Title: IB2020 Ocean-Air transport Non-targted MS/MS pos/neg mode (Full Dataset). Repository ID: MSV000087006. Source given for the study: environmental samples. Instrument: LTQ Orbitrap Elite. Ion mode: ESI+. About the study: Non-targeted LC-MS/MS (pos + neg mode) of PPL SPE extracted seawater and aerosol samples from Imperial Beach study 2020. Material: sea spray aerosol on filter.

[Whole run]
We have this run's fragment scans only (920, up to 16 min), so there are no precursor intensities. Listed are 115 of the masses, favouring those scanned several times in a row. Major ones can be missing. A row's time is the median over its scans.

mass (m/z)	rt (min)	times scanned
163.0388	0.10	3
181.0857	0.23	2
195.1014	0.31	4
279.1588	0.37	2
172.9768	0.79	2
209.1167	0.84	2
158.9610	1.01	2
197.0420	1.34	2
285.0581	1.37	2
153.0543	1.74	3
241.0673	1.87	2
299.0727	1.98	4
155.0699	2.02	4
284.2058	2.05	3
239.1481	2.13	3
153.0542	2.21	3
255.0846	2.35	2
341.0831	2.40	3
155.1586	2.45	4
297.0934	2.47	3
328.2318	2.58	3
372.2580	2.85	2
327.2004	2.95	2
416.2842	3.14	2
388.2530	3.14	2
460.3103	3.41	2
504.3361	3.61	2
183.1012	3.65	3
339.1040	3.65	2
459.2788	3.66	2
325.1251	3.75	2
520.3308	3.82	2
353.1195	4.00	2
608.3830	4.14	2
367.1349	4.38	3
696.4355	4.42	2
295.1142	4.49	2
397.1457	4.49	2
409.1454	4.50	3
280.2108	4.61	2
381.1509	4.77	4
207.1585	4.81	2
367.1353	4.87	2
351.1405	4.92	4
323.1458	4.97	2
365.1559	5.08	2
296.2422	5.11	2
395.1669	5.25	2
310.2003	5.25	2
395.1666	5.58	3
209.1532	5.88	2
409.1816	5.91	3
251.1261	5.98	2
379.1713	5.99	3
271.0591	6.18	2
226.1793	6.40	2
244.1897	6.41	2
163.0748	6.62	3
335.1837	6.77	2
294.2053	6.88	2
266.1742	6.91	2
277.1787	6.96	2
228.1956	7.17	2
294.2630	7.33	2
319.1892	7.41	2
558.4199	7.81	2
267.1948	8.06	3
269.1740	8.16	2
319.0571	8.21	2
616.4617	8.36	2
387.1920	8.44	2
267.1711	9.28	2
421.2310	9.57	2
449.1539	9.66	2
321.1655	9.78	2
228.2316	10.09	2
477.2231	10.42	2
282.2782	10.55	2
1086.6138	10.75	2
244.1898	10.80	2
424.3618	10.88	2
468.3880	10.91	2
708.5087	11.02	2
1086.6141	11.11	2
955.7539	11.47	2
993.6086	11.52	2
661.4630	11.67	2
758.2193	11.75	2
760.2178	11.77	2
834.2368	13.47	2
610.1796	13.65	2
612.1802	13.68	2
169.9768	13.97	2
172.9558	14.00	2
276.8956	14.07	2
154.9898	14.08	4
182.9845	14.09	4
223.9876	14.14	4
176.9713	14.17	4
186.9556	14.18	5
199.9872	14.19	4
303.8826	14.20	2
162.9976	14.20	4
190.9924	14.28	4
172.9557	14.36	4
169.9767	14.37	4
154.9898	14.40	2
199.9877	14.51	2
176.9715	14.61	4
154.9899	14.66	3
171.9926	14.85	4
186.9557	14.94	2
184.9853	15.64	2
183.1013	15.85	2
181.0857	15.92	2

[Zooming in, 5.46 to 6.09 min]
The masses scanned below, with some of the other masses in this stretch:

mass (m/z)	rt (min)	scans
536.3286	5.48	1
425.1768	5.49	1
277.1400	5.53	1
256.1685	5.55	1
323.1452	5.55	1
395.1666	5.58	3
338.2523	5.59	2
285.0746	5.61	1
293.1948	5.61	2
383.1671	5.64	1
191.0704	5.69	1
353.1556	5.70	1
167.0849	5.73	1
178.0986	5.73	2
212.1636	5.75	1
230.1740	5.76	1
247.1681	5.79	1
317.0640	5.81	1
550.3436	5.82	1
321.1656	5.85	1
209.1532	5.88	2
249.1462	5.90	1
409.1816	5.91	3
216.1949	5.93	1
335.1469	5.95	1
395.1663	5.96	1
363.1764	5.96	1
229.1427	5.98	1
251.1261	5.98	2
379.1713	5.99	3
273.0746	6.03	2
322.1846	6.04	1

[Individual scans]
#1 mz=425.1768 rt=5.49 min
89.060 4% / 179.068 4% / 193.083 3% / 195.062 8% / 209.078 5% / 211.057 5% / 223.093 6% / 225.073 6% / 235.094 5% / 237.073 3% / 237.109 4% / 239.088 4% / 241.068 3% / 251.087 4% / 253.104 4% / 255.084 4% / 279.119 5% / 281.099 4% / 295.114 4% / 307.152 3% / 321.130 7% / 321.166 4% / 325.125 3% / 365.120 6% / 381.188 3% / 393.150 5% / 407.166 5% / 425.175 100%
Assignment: C19H30NaO9+; most likely C19H30O9 as [M+Na]+. No structure assigned.
Assigned peaks: 425.175 C19H30NaO9+ precursor; 407.166 C19H28NaO8+ loss of H2O; 393.150 C18H26NaO8+ loss of CH4O; 365.120 C16H22NaO8+ loss of C3H8O; 321.166 C16H26NaO5+; 321.130 C15H22NaO6+; 307.152 C17H23O5+; 295.114 C13H20NaO6+; 281.099 C12H18NaO6+; 279.119 C13H20NaO5+; 255.084 C10H16NaO6+; 253.104 C11H18NaO5+; 241.068 C9H14NaO6+; 239.088 C10H16NaO5+; 237.109 C11H18NaO4+; 237.073 C10H14NaO5+; 225.073 C9H14NaO5+; 223.093 C10H16NaO4+; 211.057 C8H12NaO5+; 209.078 C9H14NaO4+; 195.062 C8H12NaO4+; 193.083 C9H14NaO3+; 179.068 C8H12NaO3+; 89.060 C4H9O2+

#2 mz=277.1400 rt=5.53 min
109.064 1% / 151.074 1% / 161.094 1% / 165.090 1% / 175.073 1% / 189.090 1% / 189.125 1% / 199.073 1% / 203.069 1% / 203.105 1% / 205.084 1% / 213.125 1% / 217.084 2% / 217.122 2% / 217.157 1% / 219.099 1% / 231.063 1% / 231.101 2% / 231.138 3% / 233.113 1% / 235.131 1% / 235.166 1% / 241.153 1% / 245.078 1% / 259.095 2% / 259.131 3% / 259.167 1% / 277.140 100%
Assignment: Ion formula probably C14H22NaO4+. May be an in-source fragment.

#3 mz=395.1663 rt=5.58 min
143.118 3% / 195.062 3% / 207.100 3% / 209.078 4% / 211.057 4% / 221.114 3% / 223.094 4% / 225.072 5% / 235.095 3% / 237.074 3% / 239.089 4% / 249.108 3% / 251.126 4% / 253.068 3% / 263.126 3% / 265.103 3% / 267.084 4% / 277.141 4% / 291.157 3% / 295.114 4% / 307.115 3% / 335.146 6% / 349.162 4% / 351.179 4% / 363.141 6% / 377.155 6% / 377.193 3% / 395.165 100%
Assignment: Ion formula probably C18H28NaO8+.
Assigned peaks: 395.165 C18H28NaO8+ precursor; 377.155 C18H26NaO7+ loss of H2O; 363.141 C17H24NaO7+ loss of CH4O; 349.162 C17H26NaO6+ loss of CH2O2; 307.115 C16H19O6+; 295.114 C13H20NaO6+; 277.141 C16H21O4+; 267.084 C13H15O6+; 265.103 C12H18NaO5+; 263.126 C15H19O4+; 251.126 C14H19O4+; 249.108 C12H18NaO4+; 239.089 C10H16NaO5+; 237.074 C12H13O5+; 235.095 C13H15O4+; 225.072 C9H14NaO5+; 223.094 C10H16NaO4+; 221.114 C11H18NaO3+; 211.057 C8H12NaO5+; 209.078 C9H14NaO4+; 207.100 C12H15O3+; 195.062 C8H12NaO4+

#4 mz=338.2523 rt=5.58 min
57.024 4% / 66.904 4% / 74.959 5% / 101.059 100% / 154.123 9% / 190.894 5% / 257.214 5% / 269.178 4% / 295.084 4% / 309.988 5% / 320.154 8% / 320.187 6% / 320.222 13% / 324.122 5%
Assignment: Ion formula probably C16H36NO6+. This ion alone may not settle the call.
Assigned peaks: 101.059 C5H9O2+

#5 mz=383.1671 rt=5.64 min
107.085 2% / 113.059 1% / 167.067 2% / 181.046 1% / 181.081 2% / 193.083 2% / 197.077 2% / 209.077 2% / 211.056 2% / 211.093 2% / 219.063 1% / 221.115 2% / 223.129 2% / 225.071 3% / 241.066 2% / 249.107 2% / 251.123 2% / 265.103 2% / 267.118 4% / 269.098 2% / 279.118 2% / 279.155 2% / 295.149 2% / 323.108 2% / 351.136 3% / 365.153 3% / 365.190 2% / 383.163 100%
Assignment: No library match. No formula scored well. Neutral losses: C6H10O5 to 221.115. By mass alone: 113.059 C6H9O2+, 107.085 C8H11+.

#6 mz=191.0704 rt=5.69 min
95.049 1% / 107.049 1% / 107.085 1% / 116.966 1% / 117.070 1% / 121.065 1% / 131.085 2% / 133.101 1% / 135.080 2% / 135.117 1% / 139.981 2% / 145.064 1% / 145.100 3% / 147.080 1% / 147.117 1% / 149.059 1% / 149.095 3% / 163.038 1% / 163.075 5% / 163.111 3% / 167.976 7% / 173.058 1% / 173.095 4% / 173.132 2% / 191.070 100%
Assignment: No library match. No formula scored well. Neutral losses: CO to 163.075, C2H2O to 149.059, CO2 to 147.080, CH2O2 to 145.064. By mass alone: 135.080 C9H11O+, 131.085 C10H11+, 121.065 C8H9O+, 117.070 C9H9+, 107.049 C7H7O+, 95.049 C6H7O+.

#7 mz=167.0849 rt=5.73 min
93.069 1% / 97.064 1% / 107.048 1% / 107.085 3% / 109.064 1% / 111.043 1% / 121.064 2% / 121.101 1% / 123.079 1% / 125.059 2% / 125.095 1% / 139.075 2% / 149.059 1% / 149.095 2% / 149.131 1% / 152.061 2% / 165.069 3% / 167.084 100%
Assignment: Ion formula probably C13H11+. May be an in-source fragment.

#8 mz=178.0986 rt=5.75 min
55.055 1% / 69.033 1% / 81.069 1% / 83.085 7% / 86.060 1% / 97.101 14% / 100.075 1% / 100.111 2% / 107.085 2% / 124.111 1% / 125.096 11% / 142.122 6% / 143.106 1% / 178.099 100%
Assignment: [M+H]+ of C8H16ClNO; best candidate, uncertain: 8-chlorooctanamide, NC(=O)CCCCCCCCl. Class: Fatty Acyls.
Assigned peaks: 178.099 C8H17ClNO+ precursor; 142.122 C8H16NO+ loss of HCl; 124.111 C8H14N+; 100.111 C6H14N+ loss of C2H3ClO; 100.075 C5H10NO+ loss of C3H7Cl; 97.101 C7H13+ loss of CH4ClNO; 86.060 C4H8NO+ loss of C4H9Cl; 83.085 C6H11+ loss of C2H6ClNO; 81.069 C6H9+; 55.055 C4H7+
Chance of each structure for C8H16ClNO [M+H]+: 8-chlorooctanamide, NC(=O)CCCCCCCCl: 0.64; not listed: 0.36

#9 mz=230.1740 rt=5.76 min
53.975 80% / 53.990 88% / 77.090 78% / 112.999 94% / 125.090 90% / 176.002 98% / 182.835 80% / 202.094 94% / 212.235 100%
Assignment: Composition C12H24NO3+; not identified further. A better scan would help confirm this.

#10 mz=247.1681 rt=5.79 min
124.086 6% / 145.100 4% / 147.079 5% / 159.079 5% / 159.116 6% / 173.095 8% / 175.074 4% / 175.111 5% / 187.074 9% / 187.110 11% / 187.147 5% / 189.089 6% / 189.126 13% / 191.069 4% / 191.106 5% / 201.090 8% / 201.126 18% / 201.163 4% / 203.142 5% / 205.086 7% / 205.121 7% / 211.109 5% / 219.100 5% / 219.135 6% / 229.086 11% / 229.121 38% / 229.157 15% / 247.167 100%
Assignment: Composition C16H23O2+; not identified further.

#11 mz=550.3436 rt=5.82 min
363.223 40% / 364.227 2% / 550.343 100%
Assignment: Ion formula probably C27H49N3NaO7+.
Assigned peaks: 550.343 C27H49N3NaO7+ precursor; 363.223 C18H32N2NaO4+

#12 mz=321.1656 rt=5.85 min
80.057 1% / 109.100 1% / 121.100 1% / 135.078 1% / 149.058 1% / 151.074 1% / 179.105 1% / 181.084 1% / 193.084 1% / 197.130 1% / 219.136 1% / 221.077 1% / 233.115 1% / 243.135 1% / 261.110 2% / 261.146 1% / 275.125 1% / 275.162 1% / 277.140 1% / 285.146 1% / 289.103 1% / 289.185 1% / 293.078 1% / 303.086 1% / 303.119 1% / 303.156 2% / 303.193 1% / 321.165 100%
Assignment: Ion formula probably C16H26NaO5+. May be an in-source fragment.

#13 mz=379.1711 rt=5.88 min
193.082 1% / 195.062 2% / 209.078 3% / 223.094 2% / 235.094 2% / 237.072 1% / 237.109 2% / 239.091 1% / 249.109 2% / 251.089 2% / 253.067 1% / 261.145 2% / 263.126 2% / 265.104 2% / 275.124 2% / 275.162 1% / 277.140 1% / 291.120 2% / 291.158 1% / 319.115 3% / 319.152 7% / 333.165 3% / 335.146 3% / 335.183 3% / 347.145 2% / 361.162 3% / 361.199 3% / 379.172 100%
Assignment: Ion formula probably C18H28NaO7+.
Assigned peaks: 379.172 C18H28NaO7+ precursor; 347.145 C17H24NaO6+ loss of CH4O; 333.165 C17H26NaO5+ loss of CH2O2; 319.152 C18H23O5+; 291.158 C17H23O4+; 291.120 C16H19O5+; 277.140 C14H22NaO4+; 275.162 C17H23O3+; 275.124 C14H20NaO4+; 265.104 C12H18NaO5+; 263.126 C15H19O4+; 261.145 C14H22NaO3+; 253.067 C10H14NaO6+; 251.089 C11H16NaO5+; 249.109 C12H18NaO4+; 239.091 C12H15O5+; 237.109 C11H18NaO4+; 237.072 C10H14NaO5+; 235.094 C11H16NaO4+; 223.094 C12H15O4+; 209.078 C9H14NaO4+; 195.062 C8H12NaO4+; 193.082 C9H14NaO3+

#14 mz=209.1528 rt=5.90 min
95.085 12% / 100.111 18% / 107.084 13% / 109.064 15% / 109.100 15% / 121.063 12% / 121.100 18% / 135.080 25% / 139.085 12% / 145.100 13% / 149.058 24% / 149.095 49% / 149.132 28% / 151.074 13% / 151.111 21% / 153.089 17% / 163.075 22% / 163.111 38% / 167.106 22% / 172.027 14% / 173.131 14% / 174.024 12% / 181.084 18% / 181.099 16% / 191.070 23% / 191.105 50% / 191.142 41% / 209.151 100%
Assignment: C13H21O2+; most likely C13H20O2 as [M+H]+. No structure assigned.
Assigned peaks: 209.151 C13H21O2+ precursor; 191.142 C13H19O+ loss of H2O; 173.131 C13H17+ loss of 2 H2O; 167.106 C10H15O2+ loss of C3H6; 163.111 C11H15O+ loss of C2H6O; 151.111 C10H15O+ loss of C3H6O; 151.074 C9H11O2+ loss of C4H10; 149.132 C11H17+ loss of C2H4O2; 149.095 C10H13O+ loss of C3H8O; 145.100 C11H13+; 135.080 C9H11O+ loss of C4H10O; 121.100 C9H13+ loss of C4H8O2; 121.063 C8H9O+ loss of C5H12O; 109.100 C8H13+; 109.064 C7H9O+; 107.084 C8H11+; 95.085 C7H11+
Chance of each structure for C13H20O2 [M+H]+: CC(=O)C=CC12OC1(C)CCCC2(C)C: 0.07; CC1=CC(=O)CC(C)(C)C1=CCC(C)O: 0.04; not listed: 0.89

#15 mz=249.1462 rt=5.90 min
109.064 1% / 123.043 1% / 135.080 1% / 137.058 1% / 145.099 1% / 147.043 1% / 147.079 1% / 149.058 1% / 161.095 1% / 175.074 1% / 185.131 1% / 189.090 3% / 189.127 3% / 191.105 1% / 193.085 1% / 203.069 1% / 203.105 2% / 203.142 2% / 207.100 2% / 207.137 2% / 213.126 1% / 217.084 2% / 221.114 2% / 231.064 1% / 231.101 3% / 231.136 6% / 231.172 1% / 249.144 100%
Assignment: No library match. No formula scored well. Neutral losses: H2O to 231.136, C2H4 to 221.114, C2H2O to 207.137, C2H6O to 203.105. By mass alone: 135.080 C9H11O+, 123.043 C7H7O2+, 109.064 C7H9O+.

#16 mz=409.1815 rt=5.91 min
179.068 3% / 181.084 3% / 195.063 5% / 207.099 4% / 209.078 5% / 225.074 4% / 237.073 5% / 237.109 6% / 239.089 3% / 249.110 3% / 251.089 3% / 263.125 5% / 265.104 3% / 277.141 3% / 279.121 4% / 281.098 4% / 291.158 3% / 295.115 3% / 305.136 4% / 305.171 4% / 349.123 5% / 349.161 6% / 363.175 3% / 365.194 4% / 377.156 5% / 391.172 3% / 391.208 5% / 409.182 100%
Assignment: Ion formula probably C19H30NaO8+.
Assigned peaks: 409.182 C19H30NaO8+ precursor; 377.156 C18H26NaO7+ loss of CH4O; 363.175 C18H28NaO6+ loss of CH2O2; 349.161 C17H26NaO6+ loss of C2H4O2; 349.123 C16H22NaO7+ loss of C3H8O; 305.171 C16H26NaO4+; 291.158 C17H23O4+; 281.098 C12H18NaO6+; 279.121 C15H19O5+; 249.110 C14H17O4+; 237.109 C11H18NaO4+; 237.073 C10H14NaO5+; 225.074 C11H13O5+; 209.078 C9H14NaO4+; 207.099 C10H16NaO3+; 181.084 C10H13O3+

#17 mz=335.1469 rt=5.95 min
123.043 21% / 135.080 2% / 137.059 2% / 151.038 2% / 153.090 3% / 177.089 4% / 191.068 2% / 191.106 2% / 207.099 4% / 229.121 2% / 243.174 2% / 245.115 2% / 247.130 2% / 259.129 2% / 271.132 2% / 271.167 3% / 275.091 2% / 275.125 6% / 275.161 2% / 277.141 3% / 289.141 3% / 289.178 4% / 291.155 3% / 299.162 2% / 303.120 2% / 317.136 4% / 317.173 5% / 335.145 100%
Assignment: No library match. Formula candidates: C13H24ClN4O4+, score 0.10. Neutral losses: H2O to 317.136, CH4O to 303.120, CH2O2 to 289.141, C2H4O2 to 275.125. By mass alone: 151.038 C8H7O3+, 135.080 C9H11O+, 123.043 C7H7O2+.

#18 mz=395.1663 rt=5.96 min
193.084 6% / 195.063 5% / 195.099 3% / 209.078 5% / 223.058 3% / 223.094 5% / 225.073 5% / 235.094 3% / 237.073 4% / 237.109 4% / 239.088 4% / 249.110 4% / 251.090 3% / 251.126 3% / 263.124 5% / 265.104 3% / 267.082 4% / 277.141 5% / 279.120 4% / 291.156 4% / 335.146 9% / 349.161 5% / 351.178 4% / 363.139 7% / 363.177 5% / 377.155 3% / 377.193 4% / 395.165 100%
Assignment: Ion formula probably C18H28NaO8+.
Assigned peaks: 395.165 C18H28NaO8+ precursor; 377.155 C18H26NaO7+ loss of H2O; 363.139 C17H24NaO7+ loss of CH4O; 349.161 C17H26NaO6+ loss of CH2O2; 335.146 C16H24NaO6+ loss of C2H4O2; 279.120 C13H20NaO5+; 267.082 C11H16NaO6+; 265.104 C12H18NaO5+; 263.124 C13H20NaO4+; 251.126 C14H19O4+; 251.090 C13H15O5+; 249.110 C12H18NaO4+; 239.088 C10H16NaO5+; 237.109 C11H18NaO4+; 235.094 C11H16NaO4+; 225.073 C9H14NaO5+; 223.058 C11H11O5+; 209.078 C9H14NaO4+; 195.099 C9H16NaO3+; 195.063 C10H11O4+

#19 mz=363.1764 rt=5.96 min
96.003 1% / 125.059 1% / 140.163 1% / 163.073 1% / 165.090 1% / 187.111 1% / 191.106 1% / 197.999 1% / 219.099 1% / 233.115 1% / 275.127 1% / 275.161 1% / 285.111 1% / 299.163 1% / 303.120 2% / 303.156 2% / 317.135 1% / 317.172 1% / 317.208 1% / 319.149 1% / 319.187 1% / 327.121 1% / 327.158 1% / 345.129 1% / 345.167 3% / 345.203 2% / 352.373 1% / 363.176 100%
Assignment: Ion formula probably C18H28NaO6+.

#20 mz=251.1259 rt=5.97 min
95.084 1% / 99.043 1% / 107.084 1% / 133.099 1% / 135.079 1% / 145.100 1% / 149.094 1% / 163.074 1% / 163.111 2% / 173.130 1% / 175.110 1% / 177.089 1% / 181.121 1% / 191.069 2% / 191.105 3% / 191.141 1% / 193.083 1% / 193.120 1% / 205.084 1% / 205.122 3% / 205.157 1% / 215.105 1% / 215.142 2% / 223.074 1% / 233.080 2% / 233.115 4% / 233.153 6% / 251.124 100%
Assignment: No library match. No formula scored well. Neutral losses: H2O to 233.115, 2 H2O to 215.105, C2H6O to 205.084, C2H4O2 to 191.105. By mass alone: 163.111 C11H15O+.

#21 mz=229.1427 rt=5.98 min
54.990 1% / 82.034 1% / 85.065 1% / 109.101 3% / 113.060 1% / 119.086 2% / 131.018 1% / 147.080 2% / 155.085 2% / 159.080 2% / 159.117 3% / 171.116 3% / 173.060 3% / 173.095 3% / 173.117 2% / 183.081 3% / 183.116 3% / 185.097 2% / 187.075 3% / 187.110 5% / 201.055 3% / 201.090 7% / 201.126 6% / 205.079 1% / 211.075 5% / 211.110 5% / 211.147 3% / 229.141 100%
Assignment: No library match. No formula scored well. By mass alone: 173.117 C9H17O3+, 109.101 C8H13+, 85.065 C5H9O+.

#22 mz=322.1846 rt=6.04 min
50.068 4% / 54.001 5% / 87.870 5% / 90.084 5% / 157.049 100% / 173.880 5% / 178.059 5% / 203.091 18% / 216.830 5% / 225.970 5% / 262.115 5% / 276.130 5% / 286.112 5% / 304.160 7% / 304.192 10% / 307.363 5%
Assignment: Ion formula probably C14H28NO7+. A better scan would help confirm this.
Assigned peaks: 203.091 C9H15O5+; 157.049 C7H9O4+

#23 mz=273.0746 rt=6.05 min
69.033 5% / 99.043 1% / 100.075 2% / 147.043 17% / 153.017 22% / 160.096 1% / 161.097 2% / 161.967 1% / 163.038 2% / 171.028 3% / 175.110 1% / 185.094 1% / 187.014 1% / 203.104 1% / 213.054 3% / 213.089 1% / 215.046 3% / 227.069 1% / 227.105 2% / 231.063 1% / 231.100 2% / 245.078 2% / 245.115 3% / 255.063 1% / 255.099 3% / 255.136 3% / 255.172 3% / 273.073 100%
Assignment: Composition C15H13O5+; not identified further.
Assigned peaks: 273.073 C15H13O5+ precursor; 231.063 C13H11O4+ loss of C2H2O; 227.069 C14H11O3+ loss of CH2O2; 213.054 C13H9O3+ loss of C2H4O2; 171.028 C7H7O5+; 163.038 C9H7O3+; 153.017 C7H5O4+; 147.043 C9H7O2+; 99.043 C5H7O2+; 69.033 C4H5O+
Chance of each structure for C15H12O5 [M+H]+: Naringenin chalcone, O=C(C=Cc1ccc(O)cc1)c1c(O)cc(O)cc1O: 0.08; naringenin, O=C1CC(c2ccc(O)cc2)Oc2cc(O)cc(O)c21: 0.03; not listed: 0.89

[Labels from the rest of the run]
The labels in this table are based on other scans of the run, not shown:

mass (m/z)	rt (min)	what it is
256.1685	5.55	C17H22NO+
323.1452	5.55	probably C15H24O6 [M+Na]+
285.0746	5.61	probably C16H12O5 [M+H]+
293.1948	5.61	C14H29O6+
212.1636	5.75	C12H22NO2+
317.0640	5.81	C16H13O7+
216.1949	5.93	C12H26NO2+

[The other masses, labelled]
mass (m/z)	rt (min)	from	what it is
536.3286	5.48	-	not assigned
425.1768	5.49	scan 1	probably C19H30O9 [M+Na]+
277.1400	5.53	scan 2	tentatively C14H22NaO4+
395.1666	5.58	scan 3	tentatively C18H28NaO8+
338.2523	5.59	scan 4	tentatively C16H36NO6+
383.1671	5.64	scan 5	not assigned
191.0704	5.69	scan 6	not assigned
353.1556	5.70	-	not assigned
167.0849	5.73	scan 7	tentatively C13H11+
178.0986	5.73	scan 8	tentatively 8-chlorooctanamide, C8H16ClNO [M+H]+
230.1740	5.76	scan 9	probably C12H24NO3+
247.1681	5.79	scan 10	probably C16H23O2+
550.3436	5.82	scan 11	tentatively C27H49N3NaO7+
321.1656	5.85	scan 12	tentatively C16H26NaO5+
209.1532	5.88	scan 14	probably C13H20O2 [M+H]+
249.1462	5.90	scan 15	not assigned
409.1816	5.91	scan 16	tentatively C19H30NaO8+
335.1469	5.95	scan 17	not assigned
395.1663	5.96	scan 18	tentatively C18H28NaO8+
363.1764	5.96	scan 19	tentatively C18H28NaO6+
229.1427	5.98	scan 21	not assigned
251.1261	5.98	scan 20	not assigned
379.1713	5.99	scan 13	tentatively C18H28NaO7+
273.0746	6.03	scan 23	C15H13O5+
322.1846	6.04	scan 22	tentatively C14H28NO7+